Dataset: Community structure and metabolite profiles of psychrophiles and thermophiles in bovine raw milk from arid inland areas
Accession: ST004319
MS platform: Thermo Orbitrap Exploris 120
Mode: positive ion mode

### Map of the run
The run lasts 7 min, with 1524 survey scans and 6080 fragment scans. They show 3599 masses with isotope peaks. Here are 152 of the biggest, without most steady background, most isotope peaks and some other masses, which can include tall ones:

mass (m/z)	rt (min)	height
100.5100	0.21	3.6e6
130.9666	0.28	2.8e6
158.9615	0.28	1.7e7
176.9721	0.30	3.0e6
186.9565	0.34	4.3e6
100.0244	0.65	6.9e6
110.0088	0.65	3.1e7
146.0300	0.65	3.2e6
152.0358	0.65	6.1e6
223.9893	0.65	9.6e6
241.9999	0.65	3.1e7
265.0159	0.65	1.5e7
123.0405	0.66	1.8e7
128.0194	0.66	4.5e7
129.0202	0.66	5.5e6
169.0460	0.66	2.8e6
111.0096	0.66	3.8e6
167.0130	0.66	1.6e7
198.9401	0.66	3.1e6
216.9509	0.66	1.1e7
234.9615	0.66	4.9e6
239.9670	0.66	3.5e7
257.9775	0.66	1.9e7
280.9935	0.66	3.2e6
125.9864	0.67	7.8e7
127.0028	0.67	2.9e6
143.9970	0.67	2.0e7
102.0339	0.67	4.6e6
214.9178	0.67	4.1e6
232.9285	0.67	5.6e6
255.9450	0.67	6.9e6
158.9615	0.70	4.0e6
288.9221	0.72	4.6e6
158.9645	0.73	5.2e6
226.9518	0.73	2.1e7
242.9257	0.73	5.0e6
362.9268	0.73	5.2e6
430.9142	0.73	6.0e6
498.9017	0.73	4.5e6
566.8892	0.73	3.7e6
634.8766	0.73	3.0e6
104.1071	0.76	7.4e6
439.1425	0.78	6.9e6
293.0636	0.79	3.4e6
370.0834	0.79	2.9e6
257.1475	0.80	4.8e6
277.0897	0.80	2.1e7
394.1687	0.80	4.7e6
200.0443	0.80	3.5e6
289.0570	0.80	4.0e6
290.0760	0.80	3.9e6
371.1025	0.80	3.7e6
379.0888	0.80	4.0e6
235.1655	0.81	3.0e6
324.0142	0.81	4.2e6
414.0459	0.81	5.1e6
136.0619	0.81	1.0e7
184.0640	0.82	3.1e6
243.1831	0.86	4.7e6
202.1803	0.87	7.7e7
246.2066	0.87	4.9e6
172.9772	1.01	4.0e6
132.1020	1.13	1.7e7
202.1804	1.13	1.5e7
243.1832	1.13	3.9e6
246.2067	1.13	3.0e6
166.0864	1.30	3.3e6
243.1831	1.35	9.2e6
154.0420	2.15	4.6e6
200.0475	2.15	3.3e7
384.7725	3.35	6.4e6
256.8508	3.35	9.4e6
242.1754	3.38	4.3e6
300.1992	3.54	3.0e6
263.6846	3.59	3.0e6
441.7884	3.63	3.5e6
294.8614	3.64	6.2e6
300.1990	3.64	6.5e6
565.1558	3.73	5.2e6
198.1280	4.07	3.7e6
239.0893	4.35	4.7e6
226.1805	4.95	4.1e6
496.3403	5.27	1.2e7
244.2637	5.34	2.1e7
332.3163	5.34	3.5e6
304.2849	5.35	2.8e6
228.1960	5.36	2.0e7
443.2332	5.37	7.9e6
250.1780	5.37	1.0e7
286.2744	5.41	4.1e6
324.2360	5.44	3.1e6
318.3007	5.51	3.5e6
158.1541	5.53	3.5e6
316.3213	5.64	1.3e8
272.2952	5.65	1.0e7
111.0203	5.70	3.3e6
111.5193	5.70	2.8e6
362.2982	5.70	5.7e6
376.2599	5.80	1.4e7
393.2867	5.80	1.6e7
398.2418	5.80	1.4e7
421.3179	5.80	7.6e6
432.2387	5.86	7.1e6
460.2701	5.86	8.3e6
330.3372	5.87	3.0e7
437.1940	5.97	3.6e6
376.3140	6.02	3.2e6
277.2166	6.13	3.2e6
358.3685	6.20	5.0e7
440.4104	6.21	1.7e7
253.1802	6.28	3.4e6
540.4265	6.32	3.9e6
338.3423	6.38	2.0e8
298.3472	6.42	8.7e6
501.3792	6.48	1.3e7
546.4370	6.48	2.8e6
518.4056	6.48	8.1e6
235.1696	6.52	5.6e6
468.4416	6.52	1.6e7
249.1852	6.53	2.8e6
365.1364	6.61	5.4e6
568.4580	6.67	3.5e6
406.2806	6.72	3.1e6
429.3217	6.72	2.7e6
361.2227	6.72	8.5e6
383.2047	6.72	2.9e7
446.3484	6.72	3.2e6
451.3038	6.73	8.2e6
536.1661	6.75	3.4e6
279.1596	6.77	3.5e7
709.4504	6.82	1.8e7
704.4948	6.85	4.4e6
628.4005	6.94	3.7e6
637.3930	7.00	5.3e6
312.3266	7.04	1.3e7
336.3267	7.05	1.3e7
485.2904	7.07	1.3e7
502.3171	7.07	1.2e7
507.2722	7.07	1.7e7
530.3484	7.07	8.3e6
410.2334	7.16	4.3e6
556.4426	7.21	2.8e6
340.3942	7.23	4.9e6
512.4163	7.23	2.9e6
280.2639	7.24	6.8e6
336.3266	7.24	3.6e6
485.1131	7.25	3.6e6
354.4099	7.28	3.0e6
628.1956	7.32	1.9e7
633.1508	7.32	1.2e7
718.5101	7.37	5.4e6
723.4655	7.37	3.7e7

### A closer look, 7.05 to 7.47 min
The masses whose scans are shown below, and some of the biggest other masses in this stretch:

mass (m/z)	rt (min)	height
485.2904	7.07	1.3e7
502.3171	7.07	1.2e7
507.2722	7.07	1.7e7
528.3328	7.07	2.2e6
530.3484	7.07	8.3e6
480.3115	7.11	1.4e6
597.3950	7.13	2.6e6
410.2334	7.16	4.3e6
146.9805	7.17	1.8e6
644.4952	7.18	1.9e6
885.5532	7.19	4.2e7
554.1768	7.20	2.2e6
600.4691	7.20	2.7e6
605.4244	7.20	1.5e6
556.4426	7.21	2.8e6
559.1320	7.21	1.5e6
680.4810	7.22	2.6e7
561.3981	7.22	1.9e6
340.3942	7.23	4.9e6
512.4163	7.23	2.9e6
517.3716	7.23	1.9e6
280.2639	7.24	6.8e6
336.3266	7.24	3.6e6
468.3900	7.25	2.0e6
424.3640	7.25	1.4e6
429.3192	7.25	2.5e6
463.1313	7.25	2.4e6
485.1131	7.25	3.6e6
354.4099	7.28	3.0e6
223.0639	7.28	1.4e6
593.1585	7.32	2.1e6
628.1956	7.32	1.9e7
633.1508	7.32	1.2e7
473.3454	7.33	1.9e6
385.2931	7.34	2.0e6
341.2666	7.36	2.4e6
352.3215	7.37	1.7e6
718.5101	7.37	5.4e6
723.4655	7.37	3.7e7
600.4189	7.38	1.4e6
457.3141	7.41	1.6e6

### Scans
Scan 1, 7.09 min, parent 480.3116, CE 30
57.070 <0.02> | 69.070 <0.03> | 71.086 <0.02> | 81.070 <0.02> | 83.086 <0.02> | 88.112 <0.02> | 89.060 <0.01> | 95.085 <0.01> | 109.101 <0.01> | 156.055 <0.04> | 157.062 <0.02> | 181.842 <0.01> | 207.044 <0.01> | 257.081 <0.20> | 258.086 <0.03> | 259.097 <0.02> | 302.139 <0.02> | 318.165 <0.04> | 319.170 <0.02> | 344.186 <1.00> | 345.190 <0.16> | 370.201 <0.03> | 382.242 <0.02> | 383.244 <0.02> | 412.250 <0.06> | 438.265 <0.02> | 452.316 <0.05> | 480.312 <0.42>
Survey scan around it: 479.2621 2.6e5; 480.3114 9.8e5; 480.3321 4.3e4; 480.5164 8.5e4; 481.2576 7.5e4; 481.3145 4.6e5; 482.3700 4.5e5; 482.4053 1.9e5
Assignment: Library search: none. Candidate ion formulas, none certain: C30H42NO4+, score 0.75. Under C30H42NO4+: fragment formulas: 452.316 C29H42NO3+, 412.250 C25H34NO4+, 344.186 C20H26NO4+, 257.081 C15H13O4+.

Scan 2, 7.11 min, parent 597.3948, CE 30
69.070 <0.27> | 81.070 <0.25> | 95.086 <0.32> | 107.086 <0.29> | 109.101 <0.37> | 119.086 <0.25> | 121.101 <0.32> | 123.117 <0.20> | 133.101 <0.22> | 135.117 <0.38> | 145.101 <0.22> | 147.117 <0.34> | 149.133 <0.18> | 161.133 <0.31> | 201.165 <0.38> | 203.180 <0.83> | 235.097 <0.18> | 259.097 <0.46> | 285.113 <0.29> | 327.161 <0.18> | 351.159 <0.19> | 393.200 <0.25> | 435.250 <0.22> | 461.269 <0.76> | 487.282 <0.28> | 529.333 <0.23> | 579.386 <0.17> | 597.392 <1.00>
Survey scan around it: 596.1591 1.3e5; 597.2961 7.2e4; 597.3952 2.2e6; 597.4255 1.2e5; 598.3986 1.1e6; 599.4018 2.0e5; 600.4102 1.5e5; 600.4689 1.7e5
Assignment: Best ion formula, uncertain: C40H53O4+.
Assigned peaks: 69.070 C5H9+; 81.070 C6H9+; 95.086 C7H11+; 107.086 C8H11+; 109.101 C8H13+; 119.086 C9H11+; 121.101 C9H13+; 123.117 C9H15+; 133.101 C10H13+; 135.117 C10H15+; 145.101 C11H13+; 147.117 C11H15+; 149.133 C11H17+; 161.133 C12H17+; 201.165 C15H21+; 203.180 C15H23+; 235.097 C13H15O4+; 259.097 C15H15O4+; 285.113 C17H17O4+; 351.159 C22H23O4+; 461.269 C30H37O4+; 529.333 C35H45O4+; 579.386 C40H51O3+; 597.392 C40H53O4+ (precursor)

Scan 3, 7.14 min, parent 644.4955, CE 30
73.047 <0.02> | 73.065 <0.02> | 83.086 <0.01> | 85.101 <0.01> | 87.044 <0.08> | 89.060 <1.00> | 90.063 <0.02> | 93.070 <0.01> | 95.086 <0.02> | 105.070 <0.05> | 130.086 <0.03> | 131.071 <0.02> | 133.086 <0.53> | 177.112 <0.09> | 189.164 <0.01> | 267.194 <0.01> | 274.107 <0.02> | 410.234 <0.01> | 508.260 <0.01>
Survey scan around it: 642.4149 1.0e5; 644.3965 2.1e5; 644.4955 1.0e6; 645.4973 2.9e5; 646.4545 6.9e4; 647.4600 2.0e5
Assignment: C32H70NO11+; most likely C32H66O11 as [M+NH4]+. No structure assigned.
Ranked candidates for C32H66O11 [M+NH4]+: CCCCCCCCCCCCOCCOCCOCCOCCOCCOCCOCCOCCOCCOCCO, p=37%; CC(C)CC(C)CC(CC(C)C)OCCOCCOCCOCCOCCOCCOCCOCCOCCOCCO, p=6%; CCCCCCCCCCC(C)OCCOCCOCCOCCOCCOCCOCCOCCOCCOCCO (in silico), p=4%; none of these, p=53%
Assigned peaks: 87.044 C4H7O2+; 89.060 C4H9O2+; 105.070 C8H9+; 133.086 C6H13O3+; 177.112 C8H17O4+

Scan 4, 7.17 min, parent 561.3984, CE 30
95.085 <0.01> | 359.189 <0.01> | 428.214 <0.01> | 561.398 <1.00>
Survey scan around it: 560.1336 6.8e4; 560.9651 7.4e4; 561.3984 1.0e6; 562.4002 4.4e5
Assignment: Composition C28H58NaO9+; not identified further. This ion alone may not settle the call.

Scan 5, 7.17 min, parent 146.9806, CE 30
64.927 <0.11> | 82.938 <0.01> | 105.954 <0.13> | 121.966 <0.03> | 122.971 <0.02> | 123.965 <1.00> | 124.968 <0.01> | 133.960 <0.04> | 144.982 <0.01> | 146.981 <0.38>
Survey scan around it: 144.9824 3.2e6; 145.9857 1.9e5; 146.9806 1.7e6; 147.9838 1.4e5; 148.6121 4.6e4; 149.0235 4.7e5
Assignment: Likely magnesium adduct ion: MgC2H4N2O2Cl+.

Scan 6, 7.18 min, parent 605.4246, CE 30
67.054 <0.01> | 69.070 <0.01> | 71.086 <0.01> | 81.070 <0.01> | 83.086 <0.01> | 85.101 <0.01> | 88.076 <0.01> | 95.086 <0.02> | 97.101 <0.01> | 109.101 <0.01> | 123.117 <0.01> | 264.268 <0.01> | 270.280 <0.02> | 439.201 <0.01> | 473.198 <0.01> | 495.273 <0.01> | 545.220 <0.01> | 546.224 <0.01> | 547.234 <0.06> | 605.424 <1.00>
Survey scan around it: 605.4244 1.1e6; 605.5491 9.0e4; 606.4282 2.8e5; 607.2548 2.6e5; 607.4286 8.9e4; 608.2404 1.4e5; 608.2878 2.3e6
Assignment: Composition C30H62NaO10+; not identified further. This ion alone may not settle the call.

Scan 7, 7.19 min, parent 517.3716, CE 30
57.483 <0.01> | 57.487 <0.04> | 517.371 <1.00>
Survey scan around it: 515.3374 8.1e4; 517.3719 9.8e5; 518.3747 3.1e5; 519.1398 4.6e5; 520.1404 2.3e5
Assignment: Composition C26H54NaO8+; not identified further. This ion alone may not settle the call.

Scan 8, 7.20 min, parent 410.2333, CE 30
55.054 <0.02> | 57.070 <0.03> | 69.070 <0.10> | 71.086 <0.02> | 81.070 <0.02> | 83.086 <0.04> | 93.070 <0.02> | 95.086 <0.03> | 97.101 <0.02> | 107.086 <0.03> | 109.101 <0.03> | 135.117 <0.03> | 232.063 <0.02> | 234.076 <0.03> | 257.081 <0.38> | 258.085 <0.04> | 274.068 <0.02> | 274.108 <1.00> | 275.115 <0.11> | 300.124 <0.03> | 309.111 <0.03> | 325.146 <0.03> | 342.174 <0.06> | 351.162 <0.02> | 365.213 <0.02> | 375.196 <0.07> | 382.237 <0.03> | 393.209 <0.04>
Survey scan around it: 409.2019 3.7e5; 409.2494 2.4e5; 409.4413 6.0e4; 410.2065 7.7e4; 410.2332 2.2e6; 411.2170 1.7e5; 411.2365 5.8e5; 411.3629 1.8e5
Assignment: Best ion formula, uncertain: C25H32NO4+.
Assigned peaks: 69.070 C5H9+; 83.086 C6H11+; 257.081 C15H13O4+; 274.108 C15H16NO4+; 275.115 C15H17NO4+•; 375.196 C25H27O3+

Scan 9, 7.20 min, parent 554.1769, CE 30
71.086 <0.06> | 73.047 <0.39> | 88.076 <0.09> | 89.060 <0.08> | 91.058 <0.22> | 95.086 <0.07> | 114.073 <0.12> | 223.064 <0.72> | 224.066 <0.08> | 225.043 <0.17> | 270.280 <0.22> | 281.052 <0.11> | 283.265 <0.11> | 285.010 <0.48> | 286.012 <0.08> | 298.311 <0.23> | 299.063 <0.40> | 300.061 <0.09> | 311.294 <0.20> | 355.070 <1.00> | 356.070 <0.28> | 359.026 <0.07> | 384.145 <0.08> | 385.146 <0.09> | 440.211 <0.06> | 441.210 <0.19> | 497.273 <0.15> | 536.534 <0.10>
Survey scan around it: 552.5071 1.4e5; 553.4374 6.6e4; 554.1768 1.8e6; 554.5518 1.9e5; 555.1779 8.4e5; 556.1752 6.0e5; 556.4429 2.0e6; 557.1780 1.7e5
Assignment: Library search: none. Formula: undetermined. Fragments with one fitting formula: 95.086 C7H11+, 89.060 C4H9O2+, 88.076 C4H10NO+, 71.086 C5H11+.

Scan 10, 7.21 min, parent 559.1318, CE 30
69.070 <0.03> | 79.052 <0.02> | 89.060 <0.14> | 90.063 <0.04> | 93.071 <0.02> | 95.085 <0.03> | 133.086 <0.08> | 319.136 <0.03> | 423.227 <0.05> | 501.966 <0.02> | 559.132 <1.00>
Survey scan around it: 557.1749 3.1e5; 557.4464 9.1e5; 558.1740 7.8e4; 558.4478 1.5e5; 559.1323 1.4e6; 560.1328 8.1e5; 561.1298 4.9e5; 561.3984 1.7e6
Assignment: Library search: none. Formula: undetermined. Fragments with one fitting formula: 133.086 C6H13O3+, 95.085 C7H11+, 89.060 C4H9O2+, 69.070 C5H9+.

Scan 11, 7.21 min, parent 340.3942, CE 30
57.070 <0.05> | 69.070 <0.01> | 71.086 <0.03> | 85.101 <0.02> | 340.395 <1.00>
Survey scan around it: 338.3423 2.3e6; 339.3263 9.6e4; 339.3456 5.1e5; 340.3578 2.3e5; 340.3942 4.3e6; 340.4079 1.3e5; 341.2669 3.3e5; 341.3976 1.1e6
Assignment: Composition C23H50N+; not identified further.
Assigned peaks: 57.070 C4H9+; 69.070 C5H9+; 71.086 C5H11+; 85.101 C6H13+; 340.395 C23H50N+ (precursor)

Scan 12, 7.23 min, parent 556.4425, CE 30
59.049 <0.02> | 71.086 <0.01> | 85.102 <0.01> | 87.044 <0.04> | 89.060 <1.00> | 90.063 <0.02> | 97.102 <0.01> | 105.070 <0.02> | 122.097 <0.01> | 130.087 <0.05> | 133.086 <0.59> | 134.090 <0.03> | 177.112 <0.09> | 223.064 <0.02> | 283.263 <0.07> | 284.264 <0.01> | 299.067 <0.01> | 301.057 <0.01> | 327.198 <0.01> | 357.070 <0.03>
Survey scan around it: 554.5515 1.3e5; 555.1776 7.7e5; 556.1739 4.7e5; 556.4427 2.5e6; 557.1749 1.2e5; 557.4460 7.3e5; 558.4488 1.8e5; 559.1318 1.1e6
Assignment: Likely Octaethylene glycol monododecyl ether, CCCCCCCCCCCCOCCOCCOCCOCCOCCOCCOCCOCCO or a close isomer (C28H58O9, [M+NH4]+).
Assigned peaks: 87.044 C4H7O2+; 89.060 C4H9O2+; 133.086 C6H13O3+; 177.112 C8H17O4+; 283.263 C18H35O2+

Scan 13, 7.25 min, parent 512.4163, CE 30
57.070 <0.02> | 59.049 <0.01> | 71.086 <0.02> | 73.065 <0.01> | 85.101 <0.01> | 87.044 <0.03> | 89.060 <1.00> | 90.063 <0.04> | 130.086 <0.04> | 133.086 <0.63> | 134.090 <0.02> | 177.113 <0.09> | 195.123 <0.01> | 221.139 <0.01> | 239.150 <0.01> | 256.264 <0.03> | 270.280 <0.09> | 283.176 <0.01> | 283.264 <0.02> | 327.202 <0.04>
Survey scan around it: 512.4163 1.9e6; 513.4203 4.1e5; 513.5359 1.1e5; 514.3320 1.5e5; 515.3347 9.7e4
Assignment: Tentatively Dodecylheptaglycol, CCCCCCCCCCCCOCCOCCOCCOCCOCCOCCOCCO or a related isomer (C26H54O8, [M+NH4]+). Likely class: Organooxygen compounds.
Assigned peaks: 89.060 C4H9O2+; 133.086 C6H13O3+; 177.113 C8H17O4+; 270.280 C17H36NO+

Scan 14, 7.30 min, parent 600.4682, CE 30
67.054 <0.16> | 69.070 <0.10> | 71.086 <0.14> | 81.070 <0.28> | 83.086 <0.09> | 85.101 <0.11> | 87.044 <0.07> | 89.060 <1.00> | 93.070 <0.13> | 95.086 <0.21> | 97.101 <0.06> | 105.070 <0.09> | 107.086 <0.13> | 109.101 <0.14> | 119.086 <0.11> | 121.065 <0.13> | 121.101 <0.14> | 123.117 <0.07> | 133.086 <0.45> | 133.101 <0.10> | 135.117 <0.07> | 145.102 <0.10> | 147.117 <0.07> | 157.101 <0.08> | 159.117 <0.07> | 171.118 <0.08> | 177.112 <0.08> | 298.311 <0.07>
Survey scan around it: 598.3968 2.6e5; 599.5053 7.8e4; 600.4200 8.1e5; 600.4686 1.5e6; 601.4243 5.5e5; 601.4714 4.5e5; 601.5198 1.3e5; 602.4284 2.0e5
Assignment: Tentatively Polidocanol, CCCCCCCCCCCCOCCOCCOCCOCCOCCOCCOCCOCCOCCO or a related isomer (C30H62O10, [M+NH4]+).
Assigned peaks: 67.054 C5H7+; 69.070 C5H9+; 71.086 C5H11+; 81.070 C6H9+; 83.086 C6H11+; 85.101 C6H13+; 87.044 C4H7O2+; 89.060 C4H9O2+; 93.070 C7H9+; 95.086 C7H11+; 97.101 C7H13+; 105.070 C8H9+; 107.086 C8H11+; 109.101 C8H13+; 119.086 C9H11+; 121.065 C8H9O+; 121.101 C9H13+; 123.117 C9H15+; 133.086 C6H13O3+; 133.101 C10H13+; 135.117 C10H15+; 145.102 C11H13+; 147.117 C11H15+; 157.101 C12H13+; 159.117 C12H15+; 171.118 C13H15+; 177.112 C8H17O4+; 298.311 C19H40NO+

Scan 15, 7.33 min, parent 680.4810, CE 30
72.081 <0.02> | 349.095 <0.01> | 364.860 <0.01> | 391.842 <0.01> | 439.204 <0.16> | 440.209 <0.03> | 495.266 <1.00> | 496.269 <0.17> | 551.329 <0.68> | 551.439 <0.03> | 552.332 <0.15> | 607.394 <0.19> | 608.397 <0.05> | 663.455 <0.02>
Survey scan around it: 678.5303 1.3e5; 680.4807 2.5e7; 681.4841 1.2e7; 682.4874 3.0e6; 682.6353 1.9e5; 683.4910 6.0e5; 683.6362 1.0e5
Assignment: [M+NH4]+ of C42H63O4P, probably Tris(2,4-di-tert-butylphenyl)phosphate, CC(C)(C)c1ccc(OP(=O)(Oc2ccc(C(C)(C)C)cc2C(C)(C)C)Oc2ccc(C(C)(C)C)cc2C(C)(C)C)c(C(C)(C)C)c1. Likely class: Organic phosphoric acids and derivatives.
Ranked candidates for C42H63O4P [M+NH4]+: Tris(2,4-di-tert-butylphenyl)phosphate, CC(C)(C)c1ccc(OP(=O)(Oc2ccc(C(C)(C)C)cc2C(C)(C)C)Oc2ccc(C(C)(C)C)cc2C(C)(C)C)c(C(C)(C)C)c1, p=78%; none of these, p=22%
Assigned peaks: 439.204 C26H32O4P+; 495.266 C30H40O4P+; 551.329 C34H48O4P+

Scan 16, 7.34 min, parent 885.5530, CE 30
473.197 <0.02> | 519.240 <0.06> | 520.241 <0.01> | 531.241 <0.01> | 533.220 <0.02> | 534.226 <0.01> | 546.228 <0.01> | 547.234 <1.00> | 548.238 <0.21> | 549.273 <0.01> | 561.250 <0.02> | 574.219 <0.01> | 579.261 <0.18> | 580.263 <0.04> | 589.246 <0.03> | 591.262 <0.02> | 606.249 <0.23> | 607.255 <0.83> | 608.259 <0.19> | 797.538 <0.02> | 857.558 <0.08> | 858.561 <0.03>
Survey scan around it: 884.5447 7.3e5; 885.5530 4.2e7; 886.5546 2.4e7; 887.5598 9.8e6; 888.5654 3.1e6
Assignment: C55H73N4O6+; most likely C55H72N4O6 as [M+H]+. No structure assigned. Likely class: Tetrapyrroles and derivatives.
Assigned peaks: 519.240 C32H31N4O3+; 547.234 C33H31N4O4+; 579.261 C34H35N4O5+; 606.249 C35H34N4O6+•; 607.255 C35H35N4O6+; 857.558 C54H73N4O5+

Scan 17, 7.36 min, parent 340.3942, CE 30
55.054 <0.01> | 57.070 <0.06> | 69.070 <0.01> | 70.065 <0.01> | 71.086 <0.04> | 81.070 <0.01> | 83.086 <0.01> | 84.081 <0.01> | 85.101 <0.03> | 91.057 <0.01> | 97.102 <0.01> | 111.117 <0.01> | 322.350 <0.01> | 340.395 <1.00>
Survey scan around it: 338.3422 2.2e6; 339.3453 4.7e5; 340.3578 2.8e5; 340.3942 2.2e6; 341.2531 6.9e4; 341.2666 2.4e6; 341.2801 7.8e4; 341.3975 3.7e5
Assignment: Composition C23H50N+; not identified further. This scan alone may not settle the call.
Assigned peaks: 55.054 C4H7+; 57.070 C4H9+; 69.070 C5H9+; 71.086 C5H11+; 83.086 C6H11+; 85.101 C6H13+; 97.102 C7H13+; 111.117 C8H15+; 340.395 C23H50N+ (precursor)

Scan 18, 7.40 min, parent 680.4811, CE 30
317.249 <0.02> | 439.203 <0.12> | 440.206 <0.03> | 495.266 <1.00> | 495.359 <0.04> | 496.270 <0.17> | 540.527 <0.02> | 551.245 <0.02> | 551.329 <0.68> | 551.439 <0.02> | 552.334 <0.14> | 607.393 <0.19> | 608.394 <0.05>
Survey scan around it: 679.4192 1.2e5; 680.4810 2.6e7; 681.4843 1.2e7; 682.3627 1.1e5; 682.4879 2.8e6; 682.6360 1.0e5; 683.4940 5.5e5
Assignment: Tentatively Tris(2,4-di-tert-butylphenyl)phosphate, CC(C)(C)c1ccc(OP(=O)(Oc2ccc(C(C)(C)C)cc2C(C)(C)C)Oc2ccc(C(C)(C)C)cc2C(C)(C)C)c(C(C)(C)C)c1 or a related isomer (C42H63O4P, [M+NH4]+).
Ranked candidates for C42H63O4P [M+NH4]+: Tris(2,4-di-tert-butylphenyl)phosphate, CC(C)(C)c1ccc(OP(=O)(Oc2ccc(C(C)(C)C)cc2C(C)(C)C)Oc2ccc(C(C)(C)C)cc2C(C)(C)C)c(C(C)(C)C)c1, p=43%; tris(3,5-ditert-butylphenyl) phosphate, CC(C)(C)c1cc(OP(=O)(Oc2cc(C(C)(C)C)cc(C(C)(C)C)c2)Oc2cc(C(C)(C)C)cc(C(C)(C)C)c2)cc(C(C)(C)C)c1, p=5%; none of these, p=52%
Assigned peaks: 439.203 C26H32O4P+; 495.266 C30H40O4P+; 551.329 C34H48O4P+; 607.393 C38H56O4P+

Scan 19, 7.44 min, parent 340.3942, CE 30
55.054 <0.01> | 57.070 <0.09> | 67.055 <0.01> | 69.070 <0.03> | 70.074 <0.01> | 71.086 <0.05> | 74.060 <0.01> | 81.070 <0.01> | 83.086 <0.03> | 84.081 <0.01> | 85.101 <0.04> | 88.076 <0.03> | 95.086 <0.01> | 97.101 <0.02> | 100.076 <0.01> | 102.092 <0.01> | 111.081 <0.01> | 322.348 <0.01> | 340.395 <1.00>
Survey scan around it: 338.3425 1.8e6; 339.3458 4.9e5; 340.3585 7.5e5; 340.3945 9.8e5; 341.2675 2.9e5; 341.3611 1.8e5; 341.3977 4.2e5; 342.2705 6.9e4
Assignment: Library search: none. Candidate ion formulas, none certain: C23H50N+, score 0.75. Under C23H50N+: assigned ions: 97.101 C7H13+, 85.101 C6H13+, 83.086 C6H11+, 71.086 C5H11+, 69.070 C5H9+, 57.070 C4H9+, 55.054 C4H7+.

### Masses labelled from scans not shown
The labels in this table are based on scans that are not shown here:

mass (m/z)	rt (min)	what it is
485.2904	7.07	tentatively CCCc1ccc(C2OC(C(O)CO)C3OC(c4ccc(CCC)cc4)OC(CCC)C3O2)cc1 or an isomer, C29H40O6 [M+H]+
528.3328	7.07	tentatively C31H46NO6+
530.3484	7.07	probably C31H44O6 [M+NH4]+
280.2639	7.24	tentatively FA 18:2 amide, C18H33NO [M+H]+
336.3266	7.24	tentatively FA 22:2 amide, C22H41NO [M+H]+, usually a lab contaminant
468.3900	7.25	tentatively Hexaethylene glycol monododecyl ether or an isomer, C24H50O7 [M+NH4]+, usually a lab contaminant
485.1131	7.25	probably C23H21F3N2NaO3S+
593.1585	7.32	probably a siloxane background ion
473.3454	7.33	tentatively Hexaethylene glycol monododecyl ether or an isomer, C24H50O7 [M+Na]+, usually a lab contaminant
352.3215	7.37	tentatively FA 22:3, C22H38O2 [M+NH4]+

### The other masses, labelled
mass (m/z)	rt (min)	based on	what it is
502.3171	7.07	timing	probably [M+NH4]+ of the molecule that gives 485.2904 (C29H40O6)
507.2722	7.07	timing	probably [M+Na]+ of the molecule that gives 485.2904 (C29H40O6)
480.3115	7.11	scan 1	unlabelled
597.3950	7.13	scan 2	tentatively C40H53O4+
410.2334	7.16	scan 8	tentatively C25H32NO4+
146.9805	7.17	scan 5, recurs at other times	probably a magnesium adduct ion (perhaps background, or a peak's tail)
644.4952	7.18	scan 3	probably C32H66O11 [M+NH4]+, in a PEG-type series, so probably a contaminant
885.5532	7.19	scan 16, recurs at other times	probably C55H72N4O6 [M+H]+ (perhaps background, or a peak's tail)
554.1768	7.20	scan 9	unlabelled
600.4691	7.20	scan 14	tentatively Polidocanol or an isomer, C30H62O10 [M+NH4]+, usually a lab contaminant
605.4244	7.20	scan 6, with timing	probably [M+Na]+ of the molecule that gives 600.4691 (tentatively Polidocanol or an isomer), usually a lab contaminant
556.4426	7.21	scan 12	likely Octaethylene glycol monododecyl ether or an isomer, C28H58O9 [M+NH4]+, usually a lab contaminant
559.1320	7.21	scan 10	unlabelled
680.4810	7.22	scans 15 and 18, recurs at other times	likely Tris(2,4-di-tert-butylphenyl)phosphate, C42H63O4P [M+NH4]+, usually a lab contaminant (perhaps background, or a peak's tail)
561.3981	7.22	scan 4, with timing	probably [M+Na]+ of the molecule that gives 556.4426 (likely Octaethylene glycol monododecyl ether or an isomer), usually a lab contaminant
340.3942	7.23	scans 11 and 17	C23H50N+
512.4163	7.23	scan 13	tentatively Dodecylheptaglycol or an isomer, C26H54O8 [M+NH4]+, usually a lab contaminant
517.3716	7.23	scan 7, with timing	probably [M+Na]+ of the molecule that gives 512.4163 (tentatively Dodecylheptaglycol or an isomer), usually a lab contaminant
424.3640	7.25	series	likely an ethoxylated polymer, one of a series 44.026 Da apart in neutral mass
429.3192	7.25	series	likely an ethoxylated polymer, one of a series 44.026 Da apart in neutral mass
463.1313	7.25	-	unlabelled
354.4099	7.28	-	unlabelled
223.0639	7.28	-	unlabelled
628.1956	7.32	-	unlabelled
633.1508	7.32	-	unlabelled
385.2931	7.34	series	likely an ethoxylated polymer, one of a series 44.026 Da apart in neutral mass
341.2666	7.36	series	likely an ethoxylated polymer, one of a series 44.026 Da apart in neutral mass
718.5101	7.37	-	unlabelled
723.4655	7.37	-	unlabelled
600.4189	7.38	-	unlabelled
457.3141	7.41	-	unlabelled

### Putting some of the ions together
- At 7.07 min, 3 masses probably come from one molecule, tentatively CCCc1ccc(C2OC(C(O)CO)C3OC(c4ccc(CCC)cc4)OC(CCC)C3O2)cc1 or an isomer (C29H40O6): 485.2904 [M+H]+, 507.2722 [M+Na]+ and 502.3171 [M+NH4]+.
- At 7.20 min, 2 masses probably come from one molecule, tentatively Polidocanol or an isomer (C30H62O10), usually a lab contaminant: 600.4691 [M+NH4]+ and 605.4244 [M+Na]+.
- At 7.21 min, 2 masses probably come from one molecule, likely Octaethylene glycol monododecyl ether or an isomer (C28H58O9), usually a lab contaminant: 556.4426 [M+NH4]+ and 561.3981 [M+Na]+.
- At 7.23 min, 2 masses probably come from one molecule, tentatively Dodecylheptaglycol or an isomer (C26H54O8), usually a lab contaminant: 512.4163 [M+NH4]+ and 517.3716 [M+Na]+.